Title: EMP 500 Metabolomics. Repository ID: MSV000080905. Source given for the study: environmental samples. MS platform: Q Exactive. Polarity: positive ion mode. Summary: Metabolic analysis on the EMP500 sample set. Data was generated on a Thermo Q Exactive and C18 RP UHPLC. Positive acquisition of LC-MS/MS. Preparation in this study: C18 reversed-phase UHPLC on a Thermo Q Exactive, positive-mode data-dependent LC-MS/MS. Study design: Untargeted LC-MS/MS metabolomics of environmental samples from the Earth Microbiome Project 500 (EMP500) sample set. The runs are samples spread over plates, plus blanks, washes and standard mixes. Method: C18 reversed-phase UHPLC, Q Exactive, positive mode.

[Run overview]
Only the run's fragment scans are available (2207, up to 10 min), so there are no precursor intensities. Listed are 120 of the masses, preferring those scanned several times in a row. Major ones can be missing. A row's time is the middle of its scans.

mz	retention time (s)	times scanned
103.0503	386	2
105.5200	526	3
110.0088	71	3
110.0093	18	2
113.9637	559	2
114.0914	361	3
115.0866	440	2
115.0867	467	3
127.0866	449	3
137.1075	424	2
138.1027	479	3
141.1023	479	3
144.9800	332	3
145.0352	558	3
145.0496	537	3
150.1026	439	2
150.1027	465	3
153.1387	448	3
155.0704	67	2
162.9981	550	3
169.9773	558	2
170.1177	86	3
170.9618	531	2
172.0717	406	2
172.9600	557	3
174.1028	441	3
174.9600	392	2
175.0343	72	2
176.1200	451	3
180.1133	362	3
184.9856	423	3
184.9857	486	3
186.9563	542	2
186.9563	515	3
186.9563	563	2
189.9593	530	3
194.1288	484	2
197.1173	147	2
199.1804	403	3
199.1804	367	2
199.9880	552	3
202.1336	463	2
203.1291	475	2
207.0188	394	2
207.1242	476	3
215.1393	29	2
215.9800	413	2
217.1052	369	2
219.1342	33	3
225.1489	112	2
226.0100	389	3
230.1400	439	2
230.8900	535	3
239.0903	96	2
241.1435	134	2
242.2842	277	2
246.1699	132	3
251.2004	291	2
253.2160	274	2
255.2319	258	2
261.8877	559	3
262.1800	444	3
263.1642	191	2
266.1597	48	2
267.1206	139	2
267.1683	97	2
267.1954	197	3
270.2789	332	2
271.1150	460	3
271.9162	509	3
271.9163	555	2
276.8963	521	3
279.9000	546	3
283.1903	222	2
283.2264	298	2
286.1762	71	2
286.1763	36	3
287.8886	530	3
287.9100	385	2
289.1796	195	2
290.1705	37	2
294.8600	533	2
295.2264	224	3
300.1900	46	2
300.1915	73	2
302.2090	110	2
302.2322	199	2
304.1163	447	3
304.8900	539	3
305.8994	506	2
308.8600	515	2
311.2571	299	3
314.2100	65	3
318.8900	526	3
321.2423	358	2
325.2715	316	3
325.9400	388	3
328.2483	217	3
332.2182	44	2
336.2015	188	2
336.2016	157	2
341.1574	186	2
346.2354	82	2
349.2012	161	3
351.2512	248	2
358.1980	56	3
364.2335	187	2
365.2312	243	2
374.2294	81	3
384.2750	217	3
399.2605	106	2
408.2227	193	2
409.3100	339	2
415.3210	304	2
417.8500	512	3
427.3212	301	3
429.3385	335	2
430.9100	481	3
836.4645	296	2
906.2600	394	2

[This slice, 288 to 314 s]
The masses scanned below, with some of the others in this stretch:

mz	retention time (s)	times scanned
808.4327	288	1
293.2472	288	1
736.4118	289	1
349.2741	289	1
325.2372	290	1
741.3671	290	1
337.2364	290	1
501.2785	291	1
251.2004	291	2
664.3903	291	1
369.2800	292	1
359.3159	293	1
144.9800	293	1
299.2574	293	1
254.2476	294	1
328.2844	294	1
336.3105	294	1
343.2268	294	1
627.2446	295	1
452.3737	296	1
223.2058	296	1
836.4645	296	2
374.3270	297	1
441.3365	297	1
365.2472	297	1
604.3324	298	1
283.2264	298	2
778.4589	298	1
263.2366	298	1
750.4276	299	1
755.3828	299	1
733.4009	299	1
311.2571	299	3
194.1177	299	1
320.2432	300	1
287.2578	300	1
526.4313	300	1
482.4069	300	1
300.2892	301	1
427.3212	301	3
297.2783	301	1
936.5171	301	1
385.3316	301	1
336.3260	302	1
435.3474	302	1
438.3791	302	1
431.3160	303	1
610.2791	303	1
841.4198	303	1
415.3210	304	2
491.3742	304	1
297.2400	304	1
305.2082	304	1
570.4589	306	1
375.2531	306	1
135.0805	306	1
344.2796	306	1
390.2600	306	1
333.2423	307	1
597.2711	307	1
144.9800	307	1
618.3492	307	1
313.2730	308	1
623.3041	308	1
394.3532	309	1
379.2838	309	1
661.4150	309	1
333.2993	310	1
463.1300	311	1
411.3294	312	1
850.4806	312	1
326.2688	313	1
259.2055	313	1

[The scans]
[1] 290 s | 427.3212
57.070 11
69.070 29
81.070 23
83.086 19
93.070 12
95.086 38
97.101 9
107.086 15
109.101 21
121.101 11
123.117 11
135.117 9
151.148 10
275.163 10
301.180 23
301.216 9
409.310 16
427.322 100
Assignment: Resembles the [M+H]+ spectrum of Ergosterol peroxide (CC(C)C(C)C=CC(C)C1CCC2C1(C)CCC1C23C=CC2(CC(O)CCC12C)OO3, m/z 429.3363); the precursor differs by -H2. Ion C28H43O3+, neutral C28H42O3. The scaffold is a hypothesis.
Assigned peaks: 57.070: C4H9+; 69.070: C5H9+; 81.070: C6H9+; 83.086: C6H11+; 93.070: C7H9+; 95.086: C7H11+; 97.101: C7H13+; 107.086: C8H11+; 109.101: C8H13+; 123.117: C9H15+; 135.117: C10H15+; 409.310: C28H41O2+ (loss of H2O); 427.322: precursor

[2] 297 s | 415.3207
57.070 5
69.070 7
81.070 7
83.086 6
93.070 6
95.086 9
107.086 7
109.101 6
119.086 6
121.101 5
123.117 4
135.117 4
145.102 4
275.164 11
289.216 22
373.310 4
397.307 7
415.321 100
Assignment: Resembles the [M+H]+ spectrum of Colestolone (CC(C)CCCC(C)C1CC(=O)C2=C3CCC4CC(O)CCC4(C)C3CCC21C, m/z 401.3414); the precursor differs by +O -H2. So [M+H]+ of C27H42O3. The formula is firmer than the structure.
Assigned peaks: 57.070: C4H9+; 69.070: C5H9+; 81.070: C6H9+; 83.086: C6H11+; 93.070: C7H9+; 95.086: C7H11+; 107.086: C8H11+; 109.101: C8H13+; 119.086: C9H11+; 135.117: C10H15+; 145.102: C11H13+; 289.216: C19H29O2+ (loss of C8H14O); 415.321: precursor

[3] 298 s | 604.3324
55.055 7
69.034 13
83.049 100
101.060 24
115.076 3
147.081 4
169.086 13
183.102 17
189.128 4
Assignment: Tentative composition C29H50NO12+.
Assigned peaks: 55.055: C4H7+; 69.034: C4H5O+; 83.049: C5H7O+; 101.060: C5H9O2+; 169.086: C9H13O3+; 183.102: C10H15O3+

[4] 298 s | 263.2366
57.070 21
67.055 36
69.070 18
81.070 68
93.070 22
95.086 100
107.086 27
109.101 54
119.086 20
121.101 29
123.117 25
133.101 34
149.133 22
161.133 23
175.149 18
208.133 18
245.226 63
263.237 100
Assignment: Ion formula C18H31O+; adduct and structure open. Likely class: Fatty Acyls.
Assigned peaks: 57.070: C4H9+; 67.055: C5H7+ (loss of C13H24O); 69.070: C5H9+ (loss of C13H22O); 81.070: C6H9+ (loss of C12H22O); 93.070: C7H9+ (loss of C11H22O); 95.086: C7H11+ (loss of C11H20O); 107.086: C8H11+ (loss of C10H20O); 109.101: C8H13+ (loss of C10H18O); 119.086: C9H11+ (loss of C9H20O); 123.117: C9H15+ (loss of C9H16O); 133.101: C10H13+ (loss of C8H18O); 149.133: C11H17+ (loss of C7H14O); 161.133: C12H17+ (loss of C6H14O); 175.149: C13H19+ (loss of C5H12O); 245.226: C18H29+ (loss of H2O); 263.237: precursor

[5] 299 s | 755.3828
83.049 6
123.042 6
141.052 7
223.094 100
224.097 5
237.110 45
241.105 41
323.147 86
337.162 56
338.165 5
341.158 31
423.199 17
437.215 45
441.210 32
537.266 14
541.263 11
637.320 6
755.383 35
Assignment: C36H60NaO15+; most likely C36H60O15 as [M+Na]+. No structure assigned. Likely class: Carboxylic acids and derivatives.
Chance of each structure for C36H60O15 [M+Na]+: 0.14 COC(=O)C(OC(=O)C(OC(=O)C(OC(=O)C(OC(=O)C(OC(=O)C(OC(=O)C(O)C(C)C)C(C)C)C(C)C)C(C)C)C(C)C)C(C)C)C(C)C (in silico); 0.86 something else
Assigned peaks: 83.049: C5H7O+; 123.042: C5H8NaO2+; 141.052: C5H10NaO3+; 223.094: C10H16NaO4+; 237.110: C11H18NaO4+; 241.105: C10H18NaO5+; 323.147: C15H24NaO6+; 337.162: C16H26NaO6+; 537.266: C26H42NaO10+; 755.383: precursor

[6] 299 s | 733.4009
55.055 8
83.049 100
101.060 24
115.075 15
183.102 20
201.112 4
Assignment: Comes out with scan 5, and together they fit one molecule, C36H60O15, as [M+Na]+ there and [M+H]+ here. That would make the ion C36H61O15+.
Assigned peaks: 55.055: C4H7+; 83.049: C5H7O+; 101.060: C5H9O2+; 115.075: C6H11O2+; 183.102: C10H15O3+

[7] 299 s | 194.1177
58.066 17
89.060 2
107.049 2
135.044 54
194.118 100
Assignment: C11H16NO2+; most likely C11H16NO2 as [M]+. No structure assigned.
Chance of each structure for C11H16NO2 [M]+: 0.57 (4-carboxyphenyl)methyl-trimethylazanium, C[N+](C)(C)Cc1ccc(C(=O)O)cc1; 0.06 (3-carboxyphenyl)methyl-trimethylazanium, C[N+](C)(C)Cc1cccc(C(=O)O)c1; 0.37 something else
Assigned peaks: 58.066: C3H8N+ (loss of C8H8O2); 135.044: C8H7O2+ (loss of C3H9N); 194.118: precursor

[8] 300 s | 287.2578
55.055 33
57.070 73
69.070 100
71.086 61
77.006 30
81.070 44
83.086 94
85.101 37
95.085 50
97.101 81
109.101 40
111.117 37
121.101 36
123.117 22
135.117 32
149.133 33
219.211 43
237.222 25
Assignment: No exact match. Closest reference: Methyl 12-hydroxyoctadecanoate, CCCCCCC(O)CCCCCCCCCCC(=O)OC ([M+H]+ 315.2894), shifted by -28.0313 (-C2H4). Ion C17H35O3+, neutral C17H34O3. Suggests C2H4 fewer (chain two carbons shorter). The link is tentative.
Assigned peaks: 55.055: C4H7+; 57.070: C4H9+; 69.070: C5H9+; 71.086: C5H11+; 81.070: C6H9+; 83.086: C6H11+; 85.101: C6H13+; 95.085: C7H11+; 97.101: C7H13+ (loss of C10H22O3); 109.101: C8H13+; 111.117: C8H15+ (loss of C9H20O3); 123.117: C9H15+; 135.117: C10H15+; 149.133: C11H17+; 219.211: C16H27+; 237.222: C16H29O+

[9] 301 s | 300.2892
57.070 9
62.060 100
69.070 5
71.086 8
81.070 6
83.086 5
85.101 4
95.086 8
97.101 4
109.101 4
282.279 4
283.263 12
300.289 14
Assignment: [M+H]+, C18H37NO2, CCCCCCCCCCCCCCCC(=O)NCCO, Palmitoylethanolamide [level 2] Chain isomers are possible.
Assigned peaks: 57.070: C4H9+; 62.060: C2H8NO+; 69.070: C5H9+; 71.086: C5H11+; 81.070: C6H9+; 83.086: C6H11+; 85.101: C6H13+; 95.086: C7H11+; 97.101: C7H13+; 109.101: C8H13+; 282.279: C18H36NO+ (loss of H2O); 283.263: C18H35O2+ (loss of NH3); 300.289: precursor

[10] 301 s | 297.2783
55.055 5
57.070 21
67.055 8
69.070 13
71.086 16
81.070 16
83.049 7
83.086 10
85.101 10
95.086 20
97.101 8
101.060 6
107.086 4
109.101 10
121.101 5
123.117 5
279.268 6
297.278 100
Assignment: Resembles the [M+H]+ spectrum of FA 22:1 (m/z 339.3258); the precursor differs by -C3H6. Ion C19H37O2+, neutral C19H36O2. Reads as C3H6 fewer (shorter chain). The scaffold is a hypothesis.
Assigned peaks: 55.055: C4H7+; 57.070: C4H9+; 67.055: C5H7+; 69.070: C5H9+; 71.086: C5H11+; 81.070: C6H9+; 83.049: C5H7O+; 83.086: C6H11+; 85.101: C6H13+; 95.086: C7H11+; 97.101: C7H13+; 107.086: C8H11+; 109.101: C8H13+ (loss of C11H24O2); 123.117: C9H15+ (loss of C10H22O2); 279.268: C19H35O+ (loss of H2O); 297.278: precursor

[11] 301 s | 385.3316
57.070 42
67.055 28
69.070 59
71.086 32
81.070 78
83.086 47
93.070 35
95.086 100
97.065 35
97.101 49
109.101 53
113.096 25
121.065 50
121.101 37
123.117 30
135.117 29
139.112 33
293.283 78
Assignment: By mass alone: 135.117 C10H15+, 123.117 C9H15+, 109.101 C8H13+, 97.101 C7H13+, 95.086 C7H11+, 93.070 C7H9+, 83.086 C6H11+, 81.070 C6H9+, 71.086 C5H11+, 69.070 C5H9+, 67.055 C5H7+, 57.070 C4H9+.

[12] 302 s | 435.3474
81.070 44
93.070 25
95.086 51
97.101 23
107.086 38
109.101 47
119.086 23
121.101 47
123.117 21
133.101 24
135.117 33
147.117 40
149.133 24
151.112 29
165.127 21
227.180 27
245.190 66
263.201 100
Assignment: Ion formula C27H47O4+; adduct and structure open.
Assigned peaks: 81.070: C6H9+; 93.070: C7H9+; 95.086: C7H11+; 97.101: C7H13+; 107.086: C8H11+; 109.101: C8H13+; 119.086: C9H11+; 123.117: C9H15+; 133.101: C10H13+; 135.117: C10H15+; 147.117: C11H15+; 149.133: C11H17+; 151.112: C10H15O+; 165.127: C11H17O+; 227.180: C17H23+; 245.190: C17H25O+ (loss of C10H22O3); 263.201: C17H27O2+ (loss of C10H20O2)

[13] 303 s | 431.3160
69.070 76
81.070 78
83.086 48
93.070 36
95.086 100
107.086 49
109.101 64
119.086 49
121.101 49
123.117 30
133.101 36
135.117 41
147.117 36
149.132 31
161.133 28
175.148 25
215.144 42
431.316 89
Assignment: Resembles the [M+H]+ spectrum of Ergosterol peroxide (CC(C)C(C)C=CC(C)C1CCC2C1(C)CCC1C23C=CC2(CC(O)CCC12C)OO3, m/z 429.3363); the precursor differs by +O -CH2. Ion C27H43O4+, neutral C27H42O4. The scaffold is a hypothesis.
Assigned peaks: 69.070: C5H9+; 81.070: C6H9+; 83.086: C6H11+; 93.070: C7H9+; 95.086: C7H11+; 107.086: C8H11+; 109.101: C8H13+; 119.086: C9H11+; 123.117: C9H15+; 133.101: C10H13+; 135.117: C10H15+; 147.117: C11H15+; 149.132: C11H17+; 161.133: C12H17+; 175.148: C13H19+; 215.144: C15H19O+; 431.316: precursor

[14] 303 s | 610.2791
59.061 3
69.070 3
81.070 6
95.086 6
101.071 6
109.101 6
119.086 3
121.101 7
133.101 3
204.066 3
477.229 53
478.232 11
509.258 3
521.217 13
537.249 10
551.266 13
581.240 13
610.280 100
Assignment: By mass alone: 109.101 C8H13+, 101.071 C4H9N2O+, 95.086 C7H11+, 81.070 C6H9+, 69.070 C5H9+, 59.061 C2H7N2+.

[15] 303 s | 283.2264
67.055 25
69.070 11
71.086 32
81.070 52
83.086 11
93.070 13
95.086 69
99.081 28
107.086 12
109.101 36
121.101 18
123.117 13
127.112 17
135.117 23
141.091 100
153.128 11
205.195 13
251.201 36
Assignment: Tentatively the lipid FA 16:2;O methyl ester (C17H30O3, [M+H]+).
Assigned peaks: 67.055: C5H7+; 69.070: C5H9+; 71.086: C5H11+; 81.070: C6H9+; 83.086: C6H11+; 93.070: C7H9+ (loss of C10H22O3); 95.086: C7H11+ (loss of C10H20O3); 99.081: C6H11O+ (loss of C11H20O2); 107.086: C8H11+ (loss of C9H20O3); 109.101: C8H13+ (loss of C9H18O3); 123.117: C9H15+ (loss of C8H16O3); 127.112: C8H15O+ (loss of C9H16O2); 135.117: C10H15+ (loss of C7H16O3); 141.091: C8H13O2+ (loss of C9H18O); 153.128: C10H17O+ (loss of C7H14O2); 205.195: C15H25+ (loss of C2H6O3); 251.201: C16H27O2+ (loss of CH4O)

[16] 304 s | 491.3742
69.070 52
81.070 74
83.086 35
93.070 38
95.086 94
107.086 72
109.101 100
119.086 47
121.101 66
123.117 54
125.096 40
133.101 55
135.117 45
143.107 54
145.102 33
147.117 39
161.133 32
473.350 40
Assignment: Ion formula C30H51O5+; adduct and structure open.
Assigned peaks: 69.070: C5H9+; 81.070: C6H9+; 83.086: C6H11+; 93.070: C7H9+; 95.086: C7H11+; 107.086: C8H11+; 109.101: C8H13+; 119.086: C9H11+; 123.117: C9H15+; 125.096: C8H13O+; 133.101: C10H13+; 135.117: C10H15+; 143.107: C8H15O2+; 145.102: C11H13+; 147.117: C11H15+; 161.133: C12H17+

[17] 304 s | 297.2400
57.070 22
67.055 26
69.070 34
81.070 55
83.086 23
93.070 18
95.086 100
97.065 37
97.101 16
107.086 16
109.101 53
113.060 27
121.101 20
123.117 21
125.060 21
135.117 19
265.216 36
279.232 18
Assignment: By mass alone: 97.101 C7H13+, 95.086 C7H11+, 93.070 C7H9+, 83.086 C6H11+, 81.070 C6H9+, 69.070 C5H9+, 67.055 C5H7+, 57.070 C4H9+.

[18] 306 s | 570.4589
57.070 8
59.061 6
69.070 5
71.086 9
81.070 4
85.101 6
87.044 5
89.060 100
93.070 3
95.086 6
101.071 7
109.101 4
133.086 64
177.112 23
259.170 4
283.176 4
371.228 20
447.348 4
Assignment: C29H64NO9+; most likely C29H60O9 as [M+NH4]+. No structure assigned. Likely class: Organooxygen compounds.
Chance of each structure for C29H60O9 [M+NH4]+: 0.26 CCCCCCCCCCCC(C)OCCOCCOCCOCCOCCOCCOCCOCCO; 0.14 CCCCCCCCCCCCCOCCOCCOCCOCCOCCOCCOCCOCCO; 0.04 CCCCCCCCCCC(CC)OCCOCCOCCOCCOCCOCCOCCOCCO (in silico); 0.03 CCCCCCC(CCCCCC)OCCOCCOCCOCCOCCOCCOCCOCCO (in silico); 0.53 something else
Assigned peaks: 57.070: C4H9+; 69.070: C5H9+; 71.086: C5H11+; 85.101: C6H13+; 87.044: C4H7O2+; 89.060: C4H9O2+; 95.086: C7H11+; 133.086: C6H13O3+; 177.112: C8H17O4+; 371.228: C16H35O9+ (loss of C13H29N)

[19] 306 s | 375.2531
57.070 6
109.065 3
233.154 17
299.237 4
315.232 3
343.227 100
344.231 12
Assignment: C23H35O4+; most likely C23H34O4 as [M+H]+. No structure assigned. Likely class: Organooxygen compounds.
Chance of each structure for C23H34O4 [M+H]+: 0.10 COC(=O)C1CCCCC1C(=O)c1cc(C(C)(C)C)c(O)c(C(C)(C)C)c1 (in silico); 0.90 something else
Assigned peaks: 57.070: C4H9+; 233.154: C15H21O2+ (loss of C8H14O2); 299.237: C21H31O+ (loss of C2H4O3); 343.227: C22H31O3+ (loss of CH4O)

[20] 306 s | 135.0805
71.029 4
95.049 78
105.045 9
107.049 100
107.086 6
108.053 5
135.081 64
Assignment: Ion formula C9H11O+; adduct and structure open. Likely class: Phenol ethers.
Assigned peaks: 95.049: C6H7O+ (loss of C3H4); 107.049: C7H7O+ (loss of C2H4); 107.086: C8H11+ (loss of CO); 135.081: precursor

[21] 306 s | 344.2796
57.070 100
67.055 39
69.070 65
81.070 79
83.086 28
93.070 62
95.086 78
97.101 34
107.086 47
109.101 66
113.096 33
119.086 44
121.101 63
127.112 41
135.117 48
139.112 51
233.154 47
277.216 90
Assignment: C19H38NO4+; most likely C19H34O4 as [M+NH4]+. No structure assigned.
Chance of each structure for C19H34O4 [M+NH4]+: 0.08 CCCCCCCC(=O)C1OC1CCCCCCCC(=O)OC (in silico); 0.92 something else
Assigned peaks: 57.070: C4H9+; 67.055: C5H7+; 69.070: C5H9+; 81.070: C6H9+; 83.086: C6H11+; 93.070: C7H9+; 95.086: C7H11+; 97.101: C7H13+; 107.086: C8H11+; 109.101: C8H13+; 113.096: C7H13O+; 119.086: C9H11+; 127.112: C8H15O+; 135.117: C10H15+; 139.112: C9H15O+; 277.216: C18H29O2+

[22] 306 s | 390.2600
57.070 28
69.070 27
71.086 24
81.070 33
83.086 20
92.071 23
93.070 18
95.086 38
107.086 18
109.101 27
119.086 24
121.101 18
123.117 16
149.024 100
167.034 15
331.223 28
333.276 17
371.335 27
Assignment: Tentative composition C21H37NNaO4+. Another ion of the same compound would help confirm this.
Assigned peaks: 57.070: C4H9+; 69.070: C5H9+; 71.086: C5H11+; 81.070: C6H9+; 83.086: C6H11+; 92.071: C3H10NO2+; 93.070: C7H9+; 95.086: C7H11+; 107.086: C8H11+; 109.101: C8H13+; 119.086: C9H11+; 123.117: C9H15+; 149.024: C8H5O3+; 167.034: C8H7O4+; 331.223: C19H32NaO3+ (loss of C2H5NO)

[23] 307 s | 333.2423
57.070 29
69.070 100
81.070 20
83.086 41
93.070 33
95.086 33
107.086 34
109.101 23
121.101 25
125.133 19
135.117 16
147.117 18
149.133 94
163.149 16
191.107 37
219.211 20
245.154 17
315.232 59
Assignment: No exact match. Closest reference: FA 20:3 ([M+H-H2O]+ 289.2526), shifted by +43.9898 (+CO2). Ion formula C21H33O3+. The formula is firmer than the structure.
Assigned peaks: 57.070: C4H9+; 69.070: C5H9+; 81.070: C6H9+; 83.086: C6H11+; 93.070: C7H9+; 95.086: C7H11+; 107.086: C8H11+; 109.101: C8H13+; 135.117: C10H15+ (loss of C11H18O3); 147.117: C11H15+ (loss of C10H18O3); 149.133: C11H17+ (loss of C10H16O3); 163.149: C12H19+ (loss of C9H14O3); 191.107: C12H15O2+ (loss of C9H18O); 245.154: C16H21O2+ (loss of C5H12O); 315.232: C21H31O2+ (loss of H2O)

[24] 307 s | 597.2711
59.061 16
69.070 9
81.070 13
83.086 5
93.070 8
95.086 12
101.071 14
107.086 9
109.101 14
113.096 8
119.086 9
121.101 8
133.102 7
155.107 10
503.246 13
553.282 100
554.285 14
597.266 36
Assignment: Tentative composition C34H37N4O6+.
Assigned peaks: 59.061: C2H7N2+; 69.070: C5H9+; 81.070: C6H9+; 83.086: C6H11+; 93.070: C7H9+; 95.086: C7H11+; 101.071: C4H9N2O+; 107.086: C8H11+; 109.101: C8H13+; 113.096: C7H13O+; 119.086: C9H11+; 133.102: C10H13+; 155.107: C9H15O2+; 553.282: C33H37N4O4+ (loss of CO2); 597.266: precursor

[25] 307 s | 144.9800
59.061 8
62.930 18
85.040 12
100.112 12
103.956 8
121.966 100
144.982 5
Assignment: Reads as inorganic or metal-containing ion. This scan alone may not settle the call.

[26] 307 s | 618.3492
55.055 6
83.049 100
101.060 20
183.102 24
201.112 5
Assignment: C30H52NO12+; most likely C30H48O12 as [M+NH4]+. No structure assigned. Another ion of the same compound would help confirm this.
Assigned peaks: 55.055: C4H7+; 83.049: C5H7O+; 101.060: C5H9O2+; 183.102: C10H15O3+; 201.112: C10H17O4+

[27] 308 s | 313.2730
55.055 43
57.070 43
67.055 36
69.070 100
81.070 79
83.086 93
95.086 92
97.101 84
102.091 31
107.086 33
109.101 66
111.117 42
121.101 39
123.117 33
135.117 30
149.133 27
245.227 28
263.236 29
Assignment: Ion formula C19H37O3+; adduct and structure open. Likely class: Fatty Acyls.
Chance of each structure for C19H36O3 [M+H]+: 0.11 CCCCCCCCC1OC1CCCCCCCC(=O)OC; 0.89 something else
Assigned peaks: 55.055: C4H7+; 57.070: C4H9+; 67.055: C5H7+; 69.070: C5H9+; 81.070: C6H9+; 83.086: C6H11+; 95.086: C7H11+; 97.101: C7H13+; 107.086: C8H11+; 109.101: C8H13+; 111.117: C8H15+; 123.117: C9H15+ (loss of C10H22O3); 135.117: C10H15+; 149.133: C11H17+; 245.227: C18H29+; 263.236: C18H31O+

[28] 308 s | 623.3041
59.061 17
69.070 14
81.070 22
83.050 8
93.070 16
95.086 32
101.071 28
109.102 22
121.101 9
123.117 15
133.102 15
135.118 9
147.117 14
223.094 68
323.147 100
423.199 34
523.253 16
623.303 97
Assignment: Comes out with scan 26, and together they fit one molecule, C30H48O12, as [M+NH4]+ there and [M+Na]+ here. The ion is then C30H48NaO12+.
Assigned peaks: 69.070: C5H9+; 81.070: C6H9+; 83.050: C5H7O+; 93.070: C7H9+; 95.086: C7H11+; 109.102: C8H13+; 123.117: C9H15+; 133.102: C10H13+; 135.118: C10H15+; 147.117: C11H15+; 223.094: C10H16NaO4+; 323.147: C15H24NaO6+; 423.199: C20H32NaO8+; 623.303: precursor

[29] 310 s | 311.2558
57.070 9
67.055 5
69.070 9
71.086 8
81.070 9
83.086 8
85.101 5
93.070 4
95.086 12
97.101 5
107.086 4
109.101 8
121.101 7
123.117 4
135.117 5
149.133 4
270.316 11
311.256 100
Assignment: Ion formula C19H35O3+; adduct and structure open.
Assigned peaks: 57.070: C4H9+; 67.055: C5H7+; 69.070: C5H9+; 71.086: C5H11+; 81.070: C6H9+; 83.086: C6H11+; 85.101: C6H13+; 93.070: C7H9+; 95.086: C7H11+; 97.101: C7H13+; 107.086: C8H11+; 109.101: C8H13+; 123.117: C9H15+ (loss of C10H20O3); 135.117: C10H15+ (loss of C9H20O3); 149.133: C11H17+ (loss of C8H18O3); 311.256: precursor

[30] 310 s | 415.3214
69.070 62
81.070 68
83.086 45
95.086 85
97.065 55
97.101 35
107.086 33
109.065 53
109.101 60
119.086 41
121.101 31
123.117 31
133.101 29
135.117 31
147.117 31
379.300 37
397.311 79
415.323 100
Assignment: Level 3: related to the [M+H-H2O]+ ion of cholestan-6-oxo-3,5-diol (LMST01010126), CC(C)CCCC(C)C1CCC2C3CC(=O)C4(O)CC(O)CCC4(C)C3CCC12C, with +O -H2 (+13.9793 Da). That gives C27H43O3+. Treat the relationship as a lead only.
Assigned peaks: 69.070: C5H9+; 81.070: C6H9+; 83.086: C6H11+; 95.086: C7H11+; 97.065: C6H9O+; 97.101: C7H13+; 107.086: C8H11+; 109.065: C7H9O+; 109.101: C8H13+; 119.086: C9H11+; 123.117: C9H15+; 133.101: C10H13+; 135.117: C10H15+; 147.117: C11H15+; 379.300: C27H39O+ (loss of 2 H2O); 397.311: C27H41O2+ (loss of H2O); 415.323: precursor

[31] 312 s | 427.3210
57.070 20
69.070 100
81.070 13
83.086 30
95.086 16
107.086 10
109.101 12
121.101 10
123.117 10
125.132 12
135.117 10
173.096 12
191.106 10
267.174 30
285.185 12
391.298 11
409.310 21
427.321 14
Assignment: Level 3: related to the [M+H]+ ion of Ergosterol peroxide, CC(C)C(C)C=CC(C)C1CCC2C1(C)CCC1C23C=CC2(CC(O)CCC12C)OO3, with -H2 (-2.0157 Da). Formula C28H42O3, [M+H]+. The scaffold is a hypothesis.
Assigned peaks: 57.070: C4H9+; 69.070: C5H9+; 81.070: C6H9+; 83.086: C6H11+; 95.086: C7H11+; 107.086: C8H11+; 109.101: C8H13+; 123.117: C9H15+; 135.117: C10H15+; 173.096: C12H13O+; 191.106: C12H15O2+; 267.174: C19H23O+ (loss of C9H20O2); 391.298: C28H39O+ (loss of 2 H2O); 409.310: C28H41O2+ (loss of H2O); 427.321: precursor

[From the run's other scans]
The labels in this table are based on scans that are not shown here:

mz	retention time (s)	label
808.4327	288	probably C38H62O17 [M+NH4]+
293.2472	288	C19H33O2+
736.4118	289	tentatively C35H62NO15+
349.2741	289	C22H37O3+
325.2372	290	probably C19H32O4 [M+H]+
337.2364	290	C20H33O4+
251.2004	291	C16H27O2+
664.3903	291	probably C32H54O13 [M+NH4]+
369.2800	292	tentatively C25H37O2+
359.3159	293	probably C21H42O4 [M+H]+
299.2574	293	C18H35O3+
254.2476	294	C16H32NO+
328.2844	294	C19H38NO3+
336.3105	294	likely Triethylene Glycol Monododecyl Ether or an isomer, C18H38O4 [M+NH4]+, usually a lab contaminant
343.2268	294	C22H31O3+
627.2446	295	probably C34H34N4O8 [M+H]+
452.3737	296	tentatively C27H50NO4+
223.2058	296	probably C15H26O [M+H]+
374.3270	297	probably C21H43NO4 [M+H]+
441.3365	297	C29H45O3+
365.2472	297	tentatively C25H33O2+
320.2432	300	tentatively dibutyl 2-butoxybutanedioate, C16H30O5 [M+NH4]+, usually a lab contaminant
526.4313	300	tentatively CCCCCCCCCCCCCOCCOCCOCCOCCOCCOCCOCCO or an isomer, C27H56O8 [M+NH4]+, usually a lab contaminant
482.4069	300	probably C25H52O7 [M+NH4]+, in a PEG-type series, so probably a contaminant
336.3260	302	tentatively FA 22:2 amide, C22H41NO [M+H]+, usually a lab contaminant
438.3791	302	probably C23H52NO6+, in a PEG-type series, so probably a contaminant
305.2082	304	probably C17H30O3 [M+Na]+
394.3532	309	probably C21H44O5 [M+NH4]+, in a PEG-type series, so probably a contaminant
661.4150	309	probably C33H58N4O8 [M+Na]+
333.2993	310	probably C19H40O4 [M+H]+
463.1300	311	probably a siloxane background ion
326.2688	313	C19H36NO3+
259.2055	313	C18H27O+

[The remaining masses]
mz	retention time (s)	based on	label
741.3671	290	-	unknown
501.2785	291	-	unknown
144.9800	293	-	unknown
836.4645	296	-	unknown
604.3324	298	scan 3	tentatively C29H50NO12+
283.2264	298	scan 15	tentatively FA 16:2;O methyl ester, C17H30O3 [M+H]+
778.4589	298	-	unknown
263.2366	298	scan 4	C18H31O+
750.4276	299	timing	probably [M+NH4]+ of the molecule that gives 755.3828 (C36H60O15)
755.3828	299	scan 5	probably C36H60O15 [M+Na]+
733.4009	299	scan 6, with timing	probably [M+H]+ of the molecule that gives 755.3828 (C36H60O15)
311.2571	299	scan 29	C19H35O3+
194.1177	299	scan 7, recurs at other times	probably C11H16NO2 [M]+ (perhaps background, or a peak's tail)
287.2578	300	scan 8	probably C17H34O3 [M+H]+
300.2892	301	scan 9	putatively Palmitoylethanolamide or an isomer, C18H37NO2 [M+H]+
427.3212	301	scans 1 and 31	probably C28H42O3 [M+H]+
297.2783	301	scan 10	probably C19H36O2 [M+H]+
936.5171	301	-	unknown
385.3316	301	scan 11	unknown
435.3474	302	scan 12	C27H47O4+
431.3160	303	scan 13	probably C27H42O4 [M+H]+
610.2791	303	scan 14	unknown
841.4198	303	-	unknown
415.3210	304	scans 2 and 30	probably C27H42O3 [M+H]+
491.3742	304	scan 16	C30H51O5+
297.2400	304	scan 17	unknown
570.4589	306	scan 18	probably C29H60O9 [M+NH4]+, in a PEG-type series, so probably a contaminant
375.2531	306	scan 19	probably C23H34O4 [M+H]+
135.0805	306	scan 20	C9H11O+
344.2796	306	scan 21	probably C19H34O4 [M+NH4]+
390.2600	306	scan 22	tentatively C21H37NNaO4+
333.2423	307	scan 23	C21H33O3+
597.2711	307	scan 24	tentatively C34H37N4O6+
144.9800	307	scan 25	probably an inorganic or metal-containing ion
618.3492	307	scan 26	probably C30H48O12 [M+NH4]+
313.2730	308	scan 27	C19H37O3+
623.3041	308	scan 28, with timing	probably [M+Na]+ of the molecule that gives 618.3492 (C30H48O12)
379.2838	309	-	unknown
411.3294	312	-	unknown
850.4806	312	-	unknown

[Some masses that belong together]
- At 299 s, 3 masses probably come from one molecule, C36H60O15: 755.3828 [M+Na]+, 733.4009 [M+H]+ and 750.4276 [M+NH4]+.
- At 307 s, 2 masses probably come from one molecule, C30H48O12: 618.3492 [M+NH4]+ and 623.3041 [M+Na]+.